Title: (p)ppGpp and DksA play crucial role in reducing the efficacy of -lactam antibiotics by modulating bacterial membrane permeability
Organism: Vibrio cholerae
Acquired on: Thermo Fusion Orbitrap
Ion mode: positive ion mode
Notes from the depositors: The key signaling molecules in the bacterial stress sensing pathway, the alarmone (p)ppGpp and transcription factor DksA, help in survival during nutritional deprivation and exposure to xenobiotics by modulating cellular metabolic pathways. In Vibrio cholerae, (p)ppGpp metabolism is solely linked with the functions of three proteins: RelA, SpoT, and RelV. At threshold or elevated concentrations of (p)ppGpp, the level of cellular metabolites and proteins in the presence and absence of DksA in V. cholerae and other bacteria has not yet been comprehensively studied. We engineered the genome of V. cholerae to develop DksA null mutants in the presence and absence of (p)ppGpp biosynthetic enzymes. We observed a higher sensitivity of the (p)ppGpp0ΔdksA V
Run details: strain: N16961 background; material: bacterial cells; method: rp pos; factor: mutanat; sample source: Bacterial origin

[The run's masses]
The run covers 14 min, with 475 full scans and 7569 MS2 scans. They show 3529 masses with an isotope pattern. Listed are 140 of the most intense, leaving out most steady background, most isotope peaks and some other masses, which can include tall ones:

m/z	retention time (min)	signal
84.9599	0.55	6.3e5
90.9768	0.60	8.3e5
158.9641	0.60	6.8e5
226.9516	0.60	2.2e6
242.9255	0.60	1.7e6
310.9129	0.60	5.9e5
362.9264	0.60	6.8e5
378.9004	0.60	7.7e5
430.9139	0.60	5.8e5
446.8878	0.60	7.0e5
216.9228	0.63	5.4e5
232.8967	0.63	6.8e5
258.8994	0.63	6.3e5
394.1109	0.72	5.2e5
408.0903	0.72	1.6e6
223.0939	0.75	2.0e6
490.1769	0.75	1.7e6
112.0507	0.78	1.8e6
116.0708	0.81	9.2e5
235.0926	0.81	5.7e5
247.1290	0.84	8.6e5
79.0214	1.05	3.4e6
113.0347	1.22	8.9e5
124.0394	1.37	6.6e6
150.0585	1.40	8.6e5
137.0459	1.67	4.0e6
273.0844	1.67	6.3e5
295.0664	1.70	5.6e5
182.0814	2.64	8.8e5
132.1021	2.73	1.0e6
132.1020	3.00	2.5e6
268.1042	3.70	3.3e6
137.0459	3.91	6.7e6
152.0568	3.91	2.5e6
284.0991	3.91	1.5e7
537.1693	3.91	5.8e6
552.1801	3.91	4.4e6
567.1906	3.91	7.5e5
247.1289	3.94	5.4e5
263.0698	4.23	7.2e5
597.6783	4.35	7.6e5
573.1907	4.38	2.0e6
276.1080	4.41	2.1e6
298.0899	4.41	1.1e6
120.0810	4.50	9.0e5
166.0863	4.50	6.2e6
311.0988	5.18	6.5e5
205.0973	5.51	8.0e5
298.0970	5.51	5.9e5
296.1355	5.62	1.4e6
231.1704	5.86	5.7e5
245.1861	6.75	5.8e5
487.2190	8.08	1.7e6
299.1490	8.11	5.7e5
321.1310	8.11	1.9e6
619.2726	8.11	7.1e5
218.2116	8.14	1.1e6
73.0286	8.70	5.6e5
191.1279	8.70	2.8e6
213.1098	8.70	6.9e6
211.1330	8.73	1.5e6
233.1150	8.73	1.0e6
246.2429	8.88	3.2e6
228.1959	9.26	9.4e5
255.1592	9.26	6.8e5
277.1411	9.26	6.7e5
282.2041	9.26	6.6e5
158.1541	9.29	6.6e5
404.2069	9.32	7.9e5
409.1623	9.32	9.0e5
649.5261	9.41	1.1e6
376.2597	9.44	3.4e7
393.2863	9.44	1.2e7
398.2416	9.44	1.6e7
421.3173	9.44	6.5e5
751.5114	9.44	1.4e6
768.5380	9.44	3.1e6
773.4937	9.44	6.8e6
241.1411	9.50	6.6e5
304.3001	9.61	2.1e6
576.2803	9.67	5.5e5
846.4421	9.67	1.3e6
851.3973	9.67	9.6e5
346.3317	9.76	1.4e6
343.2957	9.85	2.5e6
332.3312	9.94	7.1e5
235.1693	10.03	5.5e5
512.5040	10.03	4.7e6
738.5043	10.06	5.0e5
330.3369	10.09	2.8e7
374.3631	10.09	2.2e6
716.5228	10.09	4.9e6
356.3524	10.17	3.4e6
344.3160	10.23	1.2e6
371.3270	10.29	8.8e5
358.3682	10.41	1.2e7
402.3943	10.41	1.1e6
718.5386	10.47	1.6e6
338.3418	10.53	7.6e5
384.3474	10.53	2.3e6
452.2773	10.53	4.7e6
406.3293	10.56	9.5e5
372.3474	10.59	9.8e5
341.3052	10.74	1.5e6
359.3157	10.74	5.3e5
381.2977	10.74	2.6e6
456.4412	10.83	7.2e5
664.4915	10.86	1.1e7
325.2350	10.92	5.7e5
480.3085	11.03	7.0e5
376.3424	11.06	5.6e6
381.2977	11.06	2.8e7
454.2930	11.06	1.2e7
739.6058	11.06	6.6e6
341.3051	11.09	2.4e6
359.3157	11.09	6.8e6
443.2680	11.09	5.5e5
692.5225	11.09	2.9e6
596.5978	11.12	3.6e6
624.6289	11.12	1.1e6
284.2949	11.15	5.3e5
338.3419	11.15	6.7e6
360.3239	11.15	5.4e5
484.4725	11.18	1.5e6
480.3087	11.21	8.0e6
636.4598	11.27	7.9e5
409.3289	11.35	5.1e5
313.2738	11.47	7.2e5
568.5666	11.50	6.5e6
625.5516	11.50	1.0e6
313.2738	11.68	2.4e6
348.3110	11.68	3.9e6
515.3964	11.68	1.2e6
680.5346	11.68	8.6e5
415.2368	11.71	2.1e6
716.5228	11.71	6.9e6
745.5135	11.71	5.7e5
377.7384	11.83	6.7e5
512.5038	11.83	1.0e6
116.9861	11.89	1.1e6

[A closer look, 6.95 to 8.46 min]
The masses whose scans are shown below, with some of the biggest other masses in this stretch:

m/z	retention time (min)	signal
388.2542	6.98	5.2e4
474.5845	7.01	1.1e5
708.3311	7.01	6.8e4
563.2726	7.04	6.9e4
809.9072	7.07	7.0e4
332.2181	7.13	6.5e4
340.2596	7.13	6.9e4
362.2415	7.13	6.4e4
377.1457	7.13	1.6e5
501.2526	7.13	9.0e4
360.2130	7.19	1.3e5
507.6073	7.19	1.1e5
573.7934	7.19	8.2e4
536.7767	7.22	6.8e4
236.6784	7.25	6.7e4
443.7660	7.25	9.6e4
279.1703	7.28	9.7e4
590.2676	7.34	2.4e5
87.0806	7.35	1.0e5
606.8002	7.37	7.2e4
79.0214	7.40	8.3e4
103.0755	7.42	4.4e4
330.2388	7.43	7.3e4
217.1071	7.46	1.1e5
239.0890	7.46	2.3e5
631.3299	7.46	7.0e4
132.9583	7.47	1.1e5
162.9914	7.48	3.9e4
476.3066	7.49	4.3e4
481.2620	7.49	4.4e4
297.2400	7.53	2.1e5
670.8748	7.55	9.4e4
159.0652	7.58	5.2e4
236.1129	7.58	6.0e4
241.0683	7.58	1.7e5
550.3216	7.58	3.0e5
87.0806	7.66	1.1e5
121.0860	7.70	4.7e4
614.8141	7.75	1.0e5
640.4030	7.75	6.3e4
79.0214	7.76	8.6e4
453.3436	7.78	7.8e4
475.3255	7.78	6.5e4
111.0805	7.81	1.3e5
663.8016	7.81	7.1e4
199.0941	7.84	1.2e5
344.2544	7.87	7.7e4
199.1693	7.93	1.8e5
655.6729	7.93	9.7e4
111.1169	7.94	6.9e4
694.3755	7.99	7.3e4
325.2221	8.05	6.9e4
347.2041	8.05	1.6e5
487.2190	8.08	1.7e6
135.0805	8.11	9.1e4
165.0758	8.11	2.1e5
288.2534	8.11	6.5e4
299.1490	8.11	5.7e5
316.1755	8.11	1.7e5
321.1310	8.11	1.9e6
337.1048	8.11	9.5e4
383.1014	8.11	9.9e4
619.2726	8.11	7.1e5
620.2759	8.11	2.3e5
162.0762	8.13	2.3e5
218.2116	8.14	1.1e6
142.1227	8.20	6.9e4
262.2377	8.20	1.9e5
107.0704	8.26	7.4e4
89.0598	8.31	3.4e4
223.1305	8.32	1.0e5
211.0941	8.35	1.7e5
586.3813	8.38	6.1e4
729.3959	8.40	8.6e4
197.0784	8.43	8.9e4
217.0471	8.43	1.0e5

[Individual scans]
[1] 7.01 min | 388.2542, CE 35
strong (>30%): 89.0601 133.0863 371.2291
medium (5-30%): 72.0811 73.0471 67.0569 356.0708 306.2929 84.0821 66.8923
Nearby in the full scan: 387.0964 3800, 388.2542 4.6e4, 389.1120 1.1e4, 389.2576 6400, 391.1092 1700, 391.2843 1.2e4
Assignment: The ion is C16H38NO9+. (p = 0.99).
Assigned peaks:
  89.0601 C4H9O2+
  133.0863 C6H13O3+
  371.2291 C16H35O9+

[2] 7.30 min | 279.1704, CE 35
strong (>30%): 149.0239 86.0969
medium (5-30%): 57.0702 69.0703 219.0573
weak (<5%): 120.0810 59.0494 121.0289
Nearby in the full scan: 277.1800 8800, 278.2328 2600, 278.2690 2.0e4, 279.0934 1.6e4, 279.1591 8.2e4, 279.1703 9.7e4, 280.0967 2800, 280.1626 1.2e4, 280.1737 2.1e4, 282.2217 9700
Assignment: Ion C15H23N2O3+, likely [M+H]+ of C15H22N2O3; structure open. (p = 0.96). Likely class: Carboxylic acids and derivatives.
Ranked candidates for C15H22N2O3 [M+H]+:
  H-Ile-Phe, CCC(C)C(N)C(=O)NC(Cc1ccccc1)C(=O)O, p=0.17
  H-Leu-Phe-OH, CC(C)CC(N)C(=O)NC(Cc1ccccc1)C(=O)O, p=0.06
  something else, p=0.77
Assigned peaks:
  57.0702 C4H9+
  69.0703 C5H9+
  86.0969 C5H12N+
  120.0810 C8H10N+
  149.0239 C8H5O3+

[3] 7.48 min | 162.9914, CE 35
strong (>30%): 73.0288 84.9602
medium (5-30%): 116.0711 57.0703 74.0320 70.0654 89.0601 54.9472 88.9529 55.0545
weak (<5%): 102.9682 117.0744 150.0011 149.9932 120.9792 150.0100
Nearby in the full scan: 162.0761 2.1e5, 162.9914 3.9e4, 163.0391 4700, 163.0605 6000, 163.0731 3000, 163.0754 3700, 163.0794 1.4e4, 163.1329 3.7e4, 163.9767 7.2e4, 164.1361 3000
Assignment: No confident formula. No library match. The spectrum may be mixed.

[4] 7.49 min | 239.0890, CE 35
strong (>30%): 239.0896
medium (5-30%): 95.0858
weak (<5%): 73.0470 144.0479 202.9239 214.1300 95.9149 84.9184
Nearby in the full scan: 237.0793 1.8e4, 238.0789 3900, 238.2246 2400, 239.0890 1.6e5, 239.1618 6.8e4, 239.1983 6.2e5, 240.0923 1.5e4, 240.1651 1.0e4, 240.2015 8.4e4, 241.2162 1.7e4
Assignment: The ion is C10H16NaO5+. Another ion of the same compound would help confirm this. The spectrum may be mixed.

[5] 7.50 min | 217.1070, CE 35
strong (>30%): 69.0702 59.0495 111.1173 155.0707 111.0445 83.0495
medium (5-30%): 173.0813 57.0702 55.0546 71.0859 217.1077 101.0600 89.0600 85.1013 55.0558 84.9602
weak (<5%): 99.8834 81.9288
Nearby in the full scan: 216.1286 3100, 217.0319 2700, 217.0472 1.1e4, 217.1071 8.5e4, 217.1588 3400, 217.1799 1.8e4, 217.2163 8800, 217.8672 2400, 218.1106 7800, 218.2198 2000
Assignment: Ion C10H17O5+, likely [M+H]+ of C10H16O5; structure open. This scan alone may not settle the call. (p = 0.82).
Ranked candidates:
  Lactone G (AA-DEG), O=C1CCCCC(=O)OCCOCCO1 as [M+H]+, p=0.26
  bis(2-hydroxyethyl) hexanedioate, O=C(CCCCC(=O)OCCO)OCCO as [M+H-H2O]+, p=0.08
  6-[2-(2-hydroxyethoxy)ethoxy]-6-oxohexanoic acid, O=C(O)CCCCC(=O)OCCOCCO as [M+H-H2O]+, p=0.03
  something else, p=0.63
Assigned peaks:
  55.0546 C4H7+
  57.0702 C4H9+
  59.0495 C3H7O+
  69.0702 C5H9+
  71.0859 C5H11+
  83.0495 C5H7O+
  85.1013 C6H13+
  89.0600 C4H9O2+
  101.0600 C5H9O2+
  111.0445 C6H7O2+
  111.1173 C8H15+
  155.0707 C8H11O3+
  173.0813 C8H13O4+
  217.1077 precursor

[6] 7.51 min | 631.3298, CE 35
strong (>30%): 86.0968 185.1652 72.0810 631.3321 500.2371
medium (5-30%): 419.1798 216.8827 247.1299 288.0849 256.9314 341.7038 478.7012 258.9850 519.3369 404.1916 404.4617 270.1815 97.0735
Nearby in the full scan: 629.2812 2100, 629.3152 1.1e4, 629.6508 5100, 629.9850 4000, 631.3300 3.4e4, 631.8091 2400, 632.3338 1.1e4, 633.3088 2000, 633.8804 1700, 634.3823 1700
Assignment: Ion C27H47N6O11+, likely [M+H]+ of C27H46N6O11; structure open. (p = 0.91). Likely class: Carboxylic acids and derivatives.
Assigned peaks:
  72.0810 C4H10N+
  86.0968 C5H12N+
  185.1652 C10H21N2O+
  247.1299 C10H19N2O5+
  270.1815 C13H24N3O3+
  288.0849 C12H16O8+•
  404.1916 C16H28N4O8+•
  419.1798 C16H27N4O9+
  500.2371 C21H34N5O9+
  631.3321 precursor

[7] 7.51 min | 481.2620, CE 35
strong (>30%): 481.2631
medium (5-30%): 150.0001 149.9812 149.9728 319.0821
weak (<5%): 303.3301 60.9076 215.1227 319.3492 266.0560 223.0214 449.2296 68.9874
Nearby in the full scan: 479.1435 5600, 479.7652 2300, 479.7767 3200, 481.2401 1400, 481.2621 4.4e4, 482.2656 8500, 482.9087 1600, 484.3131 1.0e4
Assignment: Tentative composition C20H42NaO11+. Another ion of the same compound would help confirm this.

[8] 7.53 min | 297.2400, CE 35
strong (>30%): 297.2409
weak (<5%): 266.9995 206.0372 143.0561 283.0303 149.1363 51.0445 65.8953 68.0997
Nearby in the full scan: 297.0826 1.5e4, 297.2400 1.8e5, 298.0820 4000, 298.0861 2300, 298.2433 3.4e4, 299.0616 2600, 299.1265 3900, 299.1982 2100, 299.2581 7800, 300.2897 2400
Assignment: Likely siloxane background ion. This scan alone may not settle the call. (p = 0.93)

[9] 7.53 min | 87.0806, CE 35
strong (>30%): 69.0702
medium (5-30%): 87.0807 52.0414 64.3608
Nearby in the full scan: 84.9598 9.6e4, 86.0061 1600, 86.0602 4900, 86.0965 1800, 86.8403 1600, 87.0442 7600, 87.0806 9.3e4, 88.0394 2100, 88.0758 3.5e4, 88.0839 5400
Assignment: The ion is C5H11O+. This scan alone may not settle the call. (p = 0.98).
Ranked candidates for C5H10O [M+H]+:
  Cyclopentanol, OC1CCCC1, p=0.13
  2-methyl-3-buten-2-ol, C=CC(C)(C)O, p=0.04
  2-Methyltetrahydrofuran, CC1CCCO1, p=0.03
  something else, p=0.80
Assigned peaks:
  69.0702 C5H9+
  87.0807 precursor

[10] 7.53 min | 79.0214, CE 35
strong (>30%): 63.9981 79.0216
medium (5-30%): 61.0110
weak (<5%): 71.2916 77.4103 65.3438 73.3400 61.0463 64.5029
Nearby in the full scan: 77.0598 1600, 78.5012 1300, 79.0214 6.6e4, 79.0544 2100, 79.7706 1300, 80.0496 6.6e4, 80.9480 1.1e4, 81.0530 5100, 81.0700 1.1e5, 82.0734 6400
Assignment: Ion C2H7OS+, likely [M+H]+ of C2H6OS; structure open. (p = 0.72).
Ranked candidates for C2H6OS [M+H]+:
  Dimethyl sulfoxide, C[S+](C)[O-], p=0.38
  2-Mercaptoethanol, OCCS, p=0.13
  1-sulfanylethanol, CC(O)S, p=0.04
  something else, p=0.45
Assigned peaks:
  61.0110 C2H5S+
  79.0216 precursor

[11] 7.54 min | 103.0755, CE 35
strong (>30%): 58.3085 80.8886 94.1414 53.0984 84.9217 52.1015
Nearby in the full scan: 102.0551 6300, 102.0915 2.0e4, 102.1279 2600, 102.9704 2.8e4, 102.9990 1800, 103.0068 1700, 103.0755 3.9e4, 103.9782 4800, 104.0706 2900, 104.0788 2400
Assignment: Tentative composition C5H11O2+. This scan alone may not settle the call. Some main peaks are unassigned, so the spectrum may be mixed.

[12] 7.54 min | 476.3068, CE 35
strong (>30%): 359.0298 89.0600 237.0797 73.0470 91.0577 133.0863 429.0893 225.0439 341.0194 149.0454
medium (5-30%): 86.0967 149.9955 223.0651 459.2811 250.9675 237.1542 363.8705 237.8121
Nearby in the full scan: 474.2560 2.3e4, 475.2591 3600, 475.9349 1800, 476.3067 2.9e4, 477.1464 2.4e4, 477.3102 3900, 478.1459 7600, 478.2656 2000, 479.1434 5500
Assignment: The ion is C20H46NO11+. Some main peaks are unassigned, so the spectrum may be mixed.

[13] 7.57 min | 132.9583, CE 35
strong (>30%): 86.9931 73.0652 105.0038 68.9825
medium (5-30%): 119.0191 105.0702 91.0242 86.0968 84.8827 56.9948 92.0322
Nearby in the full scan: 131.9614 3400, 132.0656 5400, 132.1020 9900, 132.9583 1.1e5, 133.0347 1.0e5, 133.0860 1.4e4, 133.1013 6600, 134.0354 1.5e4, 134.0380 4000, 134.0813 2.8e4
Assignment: No confident formula. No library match. The spectrum may be mixed.

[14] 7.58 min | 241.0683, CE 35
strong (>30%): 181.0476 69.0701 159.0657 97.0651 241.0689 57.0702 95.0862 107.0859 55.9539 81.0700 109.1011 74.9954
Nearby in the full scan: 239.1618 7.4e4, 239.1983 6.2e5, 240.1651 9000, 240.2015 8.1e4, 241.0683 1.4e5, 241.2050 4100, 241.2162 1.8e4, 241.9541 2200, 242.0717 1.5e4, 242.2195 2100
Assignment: Tentatively triacetin, CC(=O)OCC(COC(C)=O)OC(C)=O (C9H14O6, [M+Na]+). (p = 0.55).
Ranked candidates for C9H14O6 [M+Na]+:
  triacetin, CC(=O)OCC(COC(C)=O)OC(C)=O, p=0.55
  something else, p=0.45
Assigned peaks:
  57.0702 C4H9+
  69.0701 C5H9+
  81.0700 C6H9+
  95.0862 C7H11+
  97.0651 C6H9O+
  159.0657 C7H11O4+
  181.0476 C7H10NaO4+
  241.0689 precursor

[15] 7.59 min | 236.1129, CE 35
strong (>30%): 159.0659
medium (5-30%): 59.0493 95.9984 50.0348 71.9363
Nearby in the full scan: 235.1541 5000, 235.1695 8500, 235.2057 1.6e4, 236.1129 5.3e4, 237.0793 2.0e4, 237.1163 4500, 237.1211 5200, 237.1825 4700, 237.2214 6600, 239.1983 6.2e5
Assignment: Comes out with scan 14, and the two masses fit one molecule, C9H14O6, as [M+Na]+ there and [M+NH4]+ here. The ion is then C9H18NO6+.
Ranked candidates for C9H14O6 [M+NH4]+:
  triacetin, CC(=O)OCC(COC(C)=O)OC(C)=O, p=0.38
  something else, p=0.62
Assigned peaks:
  59.0493 C3H7O+
  159.0659 C7H11O4+

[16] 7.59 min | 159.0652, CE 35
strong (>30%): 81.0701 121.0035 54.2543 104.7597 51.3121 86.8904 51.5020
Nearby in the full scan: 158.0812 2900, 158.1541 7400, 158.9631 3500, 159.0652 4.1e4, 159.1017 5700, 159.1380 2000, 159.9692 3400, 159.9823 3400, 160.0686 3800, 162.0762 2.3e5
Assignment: Appears at about the same time as scan 14, which has this ion among its fragments, so it may be a piece broken off in the ion source. Going by this scan only: The ion is C7H11O4+. This scan alone may not settle the call. Some main peaks are unassigned, so the spectrum may be mixed.

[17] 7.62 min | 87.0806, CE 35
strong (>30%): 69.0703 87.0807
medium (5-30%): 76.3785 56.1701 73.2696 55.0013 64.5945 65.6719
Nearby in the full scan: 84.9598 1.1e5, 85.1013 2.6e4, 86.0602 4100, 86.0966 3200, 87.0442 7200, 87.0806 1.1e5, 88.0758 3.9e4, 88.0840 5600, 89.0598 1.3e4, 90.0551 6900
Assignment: The ion is C5H11O+. (p = 1.00).
Ranked candidates for C5H10O [M+H]+:
  Cyclopentanol, OC1CCCC1, p=0.14
  2-methyl-3-buten-2-ol, C=CC(C)(C)O, p=0.05
  something else, p=0.81
Assigned peaks:
  69.0703 C5H9+
  87.0807 precursor

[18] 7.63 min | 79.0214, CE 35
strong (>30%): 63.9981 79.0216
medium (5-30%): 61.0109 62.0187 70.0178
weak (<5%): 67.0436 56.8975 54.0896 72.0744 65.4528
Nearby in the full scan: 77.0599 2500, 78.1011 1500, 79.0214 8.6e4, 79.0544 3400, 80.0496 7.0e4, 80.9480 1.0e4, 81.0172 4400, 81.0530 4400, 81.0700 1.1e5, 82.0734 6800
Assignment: [M+H]+ of C2H6OS, probably Dimethyl sulfoxide, C[S+](C)[O-]. This scan alone may not settle the call. (p = 0.84).
Ranked candidates for C2H6OS [M+H]+:
  Dimethyl sulfoxide, C[S+](C)[O-], p=0.84
  something else, p=0.16
Assigned peaks:
  61.0109 C2H5S+
  79.0216 precursor

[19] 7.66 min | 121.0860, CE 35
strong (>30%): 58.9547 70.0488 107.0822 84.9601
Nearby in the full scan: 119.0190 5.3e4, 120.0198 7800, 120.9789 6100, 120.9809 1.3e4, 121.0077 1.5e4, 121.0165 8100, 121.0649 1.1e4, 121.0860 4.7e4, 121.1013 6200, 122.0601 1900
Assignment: Ion C5H13O3+, likely [M+H]+ of C5H12O3; structure open. Some main peaks are unassigned, so the spectrum may be mixed. The spectrum may be mixed.

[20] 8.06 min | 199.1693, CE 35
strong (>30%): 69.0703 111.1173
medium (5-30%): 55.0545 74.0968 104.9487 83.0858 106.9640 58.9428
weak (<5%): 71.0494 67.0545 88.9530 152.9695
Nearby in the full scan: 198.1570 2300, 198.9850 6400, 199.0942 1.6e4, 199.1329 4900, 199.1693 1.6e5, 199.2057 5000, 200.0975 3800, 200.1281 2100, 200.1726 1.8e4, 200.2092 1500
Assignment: The ion is C12H23O2+. (p = 1.00).
Assigned peaks:
  55.0545 C4H7+
  69.0703 C5H9+
  83.0858 C6H11+
  111.1173 C8H15+

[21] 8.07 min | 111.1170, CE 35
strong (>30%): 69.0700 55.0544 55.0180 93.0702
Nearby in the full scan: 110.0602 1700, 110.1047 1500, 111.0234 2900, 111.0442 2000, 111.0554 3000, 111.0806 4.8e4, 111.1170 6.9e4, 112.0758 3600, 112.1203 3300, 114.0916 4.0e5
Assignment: The ion is C8H15+. (p = 1.00).
Assigned peaks:
  55.0544 C4H7+
  69.0700 C5H9+

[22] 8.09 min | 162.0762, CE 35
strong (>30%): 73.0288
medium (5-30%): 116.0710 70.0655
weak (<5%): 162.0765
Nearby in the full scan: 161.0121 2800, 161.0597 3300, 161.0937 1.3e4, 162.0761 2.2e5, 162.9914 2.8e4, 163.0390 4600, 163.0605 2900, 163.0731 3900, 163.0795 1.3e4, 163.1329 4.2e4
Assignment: The ion is C6H12NO4+. (p = 0.99).
Assigned peaks:
  70.0655 C4H8N+
  73.0288 C3H5O2+
  116.0710 C5H10NO2+
  162.0765 precursor

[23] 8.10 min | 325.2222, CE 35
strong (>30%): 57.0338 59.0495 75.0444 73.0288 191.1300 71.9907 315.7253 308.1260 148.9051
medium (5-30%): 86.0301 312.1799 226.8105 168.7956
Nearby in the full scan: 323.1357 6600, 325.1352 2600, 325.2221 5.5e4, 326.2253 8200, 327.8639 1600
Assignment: Tentative composition C15H33O7+. (p = 0.56).
Assigned peaks:
  57.0338 C3H5O+
  59.0495 C3H7O+
  73.0288 C3H5O2+
  75.0444 C3H7O2+

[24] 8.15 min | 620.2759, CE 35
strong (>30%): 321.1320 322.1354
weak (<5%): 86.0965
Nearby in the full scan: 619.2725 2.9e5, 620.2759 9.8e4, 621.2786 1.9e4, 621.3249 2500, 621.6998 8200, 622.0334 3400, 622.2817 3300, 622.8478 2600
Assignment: Tentative composition C30H44NaO12+. The selected precursor is its M+1 isotope peak. (p = 0.68)

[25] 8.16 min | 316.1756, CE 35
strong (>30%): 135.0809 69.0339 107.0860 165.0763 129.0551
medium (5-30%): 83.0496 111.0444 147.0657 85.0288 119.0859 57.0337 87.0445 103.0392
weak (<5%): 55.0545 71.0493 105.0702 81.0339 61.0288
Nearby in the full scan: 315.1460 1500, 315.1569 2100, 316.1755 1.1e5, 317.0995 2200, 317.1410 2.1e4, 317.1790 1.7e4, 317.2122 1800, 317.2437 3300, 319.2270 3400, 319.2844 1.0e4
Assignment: The ion is C15H26NO6+. (p = 0.99).
Assigned peaks:
  55.0545 C4H7+
  57.0337 C3H5O+
  69.0339 C4H5O+
  83.0496 C5H7O+
  85.0288 C4H5O2+
  87.0445 C4H7O2+
  103.0392 C4H7O3+
  107.0860 C8H11+
  111.0444 C6H7O2+
  119.0859 C9H11+
  129.0551 C6H9O3+
  135.0809 C9H11O+
  147.0657 C6H11O4+
  165.0763 C6H13O5+

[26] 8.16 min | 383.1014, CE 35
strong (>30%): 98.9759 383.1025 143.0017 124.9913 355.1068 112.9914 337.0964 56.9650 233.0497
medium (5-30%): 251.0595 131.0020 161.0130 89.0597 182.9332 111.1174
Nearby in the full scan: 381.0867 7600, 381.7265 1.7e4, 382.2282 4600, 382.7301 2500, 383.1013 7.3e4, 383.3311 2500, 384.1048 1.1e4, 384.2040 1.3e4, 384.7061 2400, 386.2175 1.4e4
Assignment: Probably not a sample metabolite as such: calcium adduct ion, CaC16H23O8+. (p = 0.82)

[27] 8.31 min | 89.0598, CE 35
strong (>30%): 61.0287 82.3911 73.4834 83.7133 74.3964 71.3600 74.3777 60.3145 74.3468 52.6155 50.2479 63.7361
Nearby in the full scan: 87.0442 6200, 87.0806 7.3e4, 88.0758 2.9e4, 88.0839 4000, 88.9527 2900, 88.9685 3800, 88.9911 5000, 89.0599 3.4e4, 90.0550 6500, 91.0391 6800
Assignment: The ion is C4H9O2+. This scan alone may not settle the call. Some main peaks are unassigned, so the spectrum may be mixed.

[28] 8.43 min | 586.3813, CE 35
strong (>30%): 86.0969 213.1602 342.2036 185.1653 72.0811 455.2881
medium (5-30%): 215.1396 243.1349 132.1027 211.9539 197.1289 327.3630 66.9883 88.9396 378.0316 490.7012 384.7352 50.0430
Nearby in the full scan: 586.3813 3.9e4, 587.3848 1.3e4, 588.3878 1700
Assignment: Ion C28H52N5O8+, likely [M+H]+ of C28H51N5O8; structure open. (p = 0.94). Likely class: Carboxylic acids and derivatives.
Assigned peaks:
  72.0811 C4H10N+
  86.0969 C5H12N+
  132.1027 C6H14NO2+
  185.1653 C10H21N2O+
  197.1289 C10H17N2O2+
  213.1602 C11H21N2O2+
  215.1396 C10H19N2O3+
  243.1349 C11H19N2O4+
  327.3630 C22H47O+
  342.2036 C16H28N3O5+
  455.2881 C22H39N4O6+

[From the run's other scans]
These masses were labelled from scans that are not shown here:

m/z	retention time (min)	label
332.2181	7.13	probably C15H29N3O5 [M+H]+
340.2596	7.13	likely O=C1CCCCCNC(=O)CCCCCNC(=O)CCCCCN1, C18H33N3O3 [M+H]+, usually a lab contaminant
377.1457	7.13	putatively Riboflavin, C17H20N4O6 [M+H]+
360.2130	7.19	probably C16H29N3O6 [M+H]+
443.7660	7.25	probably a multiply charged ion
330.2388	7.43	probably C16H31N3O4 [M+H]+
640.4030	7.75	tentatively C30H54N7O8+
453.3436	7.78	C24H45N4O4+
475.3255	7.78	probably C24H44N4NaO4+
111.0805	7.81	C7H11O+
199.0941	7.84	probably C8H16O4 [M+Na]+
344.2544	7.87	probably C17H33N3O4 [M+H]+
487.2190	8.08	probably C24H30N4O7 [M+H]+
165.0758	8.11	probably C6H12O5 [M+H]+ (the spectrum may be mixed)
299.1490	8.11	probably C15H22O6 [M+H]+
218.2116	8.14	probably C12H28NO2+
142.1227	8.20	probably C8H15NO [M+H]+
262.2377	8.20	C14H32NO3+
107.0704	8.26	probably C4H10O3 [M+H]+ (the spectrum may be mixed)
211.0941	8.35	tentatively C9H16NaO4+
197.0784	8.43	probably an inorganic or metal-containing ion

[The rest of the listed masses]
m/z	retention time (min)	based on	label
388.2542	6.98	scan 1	C16H38NO9+, in a PEG-type series, so probably a contaminant
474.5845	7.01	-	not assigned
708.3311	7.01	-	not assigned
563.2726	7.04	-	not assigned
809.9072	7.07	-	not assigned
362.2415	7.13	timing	probably [M+Na]+ of the molecule that gives 340.2596 (likely O=C1CCCCCNC(=O)CCCCCNC(=O)CCCCCN1), usually a lab contaminant
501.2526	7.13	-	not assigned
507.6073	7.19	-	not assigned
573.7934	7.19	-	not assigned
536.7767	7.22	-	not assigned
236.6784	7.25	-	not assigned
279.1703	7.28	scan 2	probably C15H22N2O3 [M+H]+
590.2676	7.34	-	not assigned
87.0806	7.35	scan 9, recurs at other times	probably C5H11O+ (perhaps background, or a peak's tail)
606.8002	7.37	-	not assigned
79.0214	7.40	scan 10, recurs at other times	probably C2H6OS [M+H]+ (perhaps background, or a peak's tail)
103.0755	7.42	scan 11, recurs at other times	tentatively C5H11O2+ (the spectrum may be mixed) (perhaps background, or a peak's tail)
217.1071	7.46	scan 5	probably C10H16O5 [M+H]+
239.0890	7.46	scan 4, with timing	probably [M+Na]+ of the molecule that gives 217.1071 (C10H16O5)
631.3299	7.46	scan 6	probably C27H46N6O11 [M+H]+
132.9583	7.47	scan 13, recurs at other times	not assigned (perhaps background, or a peak's tail)
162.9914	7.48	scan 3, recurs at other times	not assigned (perhaps background, or a peak's tail)
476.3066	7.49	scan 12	probably C20H46NO11+ (the spectrum may be mixed), in a PEG-type series, so probably a contaminant
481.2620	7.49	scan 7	tentatively C20H42NaO11+, in a PEG-type series, so probably a contaminant
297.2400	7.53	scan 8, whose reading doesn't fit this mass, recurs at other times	not assigned (perhaps background, or a peak's tail)
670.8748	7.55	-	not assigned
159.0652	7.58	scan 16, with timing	C7H11O4+, probably an in-source fragment of the molecule that gives 241.0683 (tentatively triacetin)
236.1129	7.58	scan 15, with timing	probably [M+NH4]+ of the molecule that gives 241.0683 (tentatively triacetin)
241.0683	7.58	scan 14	tentatively triacetin, C9H14O6 [M+Na]+
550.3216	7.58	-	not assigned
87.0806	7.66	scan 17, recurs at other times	C5H11O+ (perhaps background, or a peak's tail)
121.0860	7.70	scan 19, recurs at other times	probably C5H12O3 [M+H]+ (the spectrum may be mixed) (perhaps background, or a peak's tail)
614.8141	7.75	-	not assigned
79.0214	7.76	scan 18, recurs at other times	likely Dimethyl sulfoxide, C2H6OS [M+H]+, usually a lab contaminant (perhaps background, or a peak's tail)
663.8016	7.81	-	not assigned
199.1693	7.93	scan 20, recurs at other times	C12H23O2+ (perhaps background, or a peak's tail)
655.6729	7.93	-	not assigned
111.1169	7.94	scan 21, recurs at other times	C8H15+ (perhaps background, or a peak's tail)
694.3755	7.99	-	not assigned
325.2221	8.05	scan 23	tentatively C15H33O7+
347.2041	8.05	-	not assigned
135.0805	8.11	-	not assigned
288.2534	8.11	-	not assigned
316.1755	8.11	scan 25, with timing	probably [M+NH4]+ of the molecule that gives 299.1490 (C15H22O6)
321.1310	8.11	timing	probably [M+Na]+ of the molecule that gives 299.1490 (C15H22O6)
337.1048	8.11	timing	probably [M+K]+ of the molecule that gives 299.1490 (C15H22O6)
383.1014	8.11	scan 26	probably a calcium adduct ion
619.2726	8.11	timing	probably [2M+Na]+ of the molecule that gives 299.1490 (C15H22O6)
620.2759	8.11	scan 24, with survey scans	probably an isotope peak of 619.2726
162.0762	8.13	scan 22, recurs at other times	C6H12NO4+ (perhaps background, or a peak's tail)
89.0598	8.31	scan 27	probably C4H9O2+ (the spectrum may be mixed)
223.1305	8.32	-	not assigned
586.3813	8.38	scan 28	probably C28H51N5O8 [M+H]+
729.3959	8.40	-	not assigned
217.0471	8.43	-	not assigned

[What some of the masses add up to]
- At 7.13 min, 2 masses probably come from one molecule, likely O=C1CCCCCNC(=O)CCCCCNC(=O)CCCCCN1 (C18H33N3O3), usually a lab contaminant: 340.2596 [M+H]+ and 362.2415 [M+Na]+.
- At 7.46 min, 2 masses probably come from one molecule, C10H16O5: 217.1071 [M+H]+ and 239.0890 [M+Na]+.
- At 7.58 min, 3 masses probably come from one molecule, tentatively triacetin (C9H14O6): 241.0683 [M+Na]+, 236.1129 [M+NH4]+ and 159.0652 fragment.
- At 8.11 min, 5 masses probably come from one molecule, C15H22O6: 299.1490 [M+H]+, 321.1310 [M+Na]+, 316.1755 [M+NH4]+, 337.1048 [M+K]+ and 619.2726 [2M+Na]+.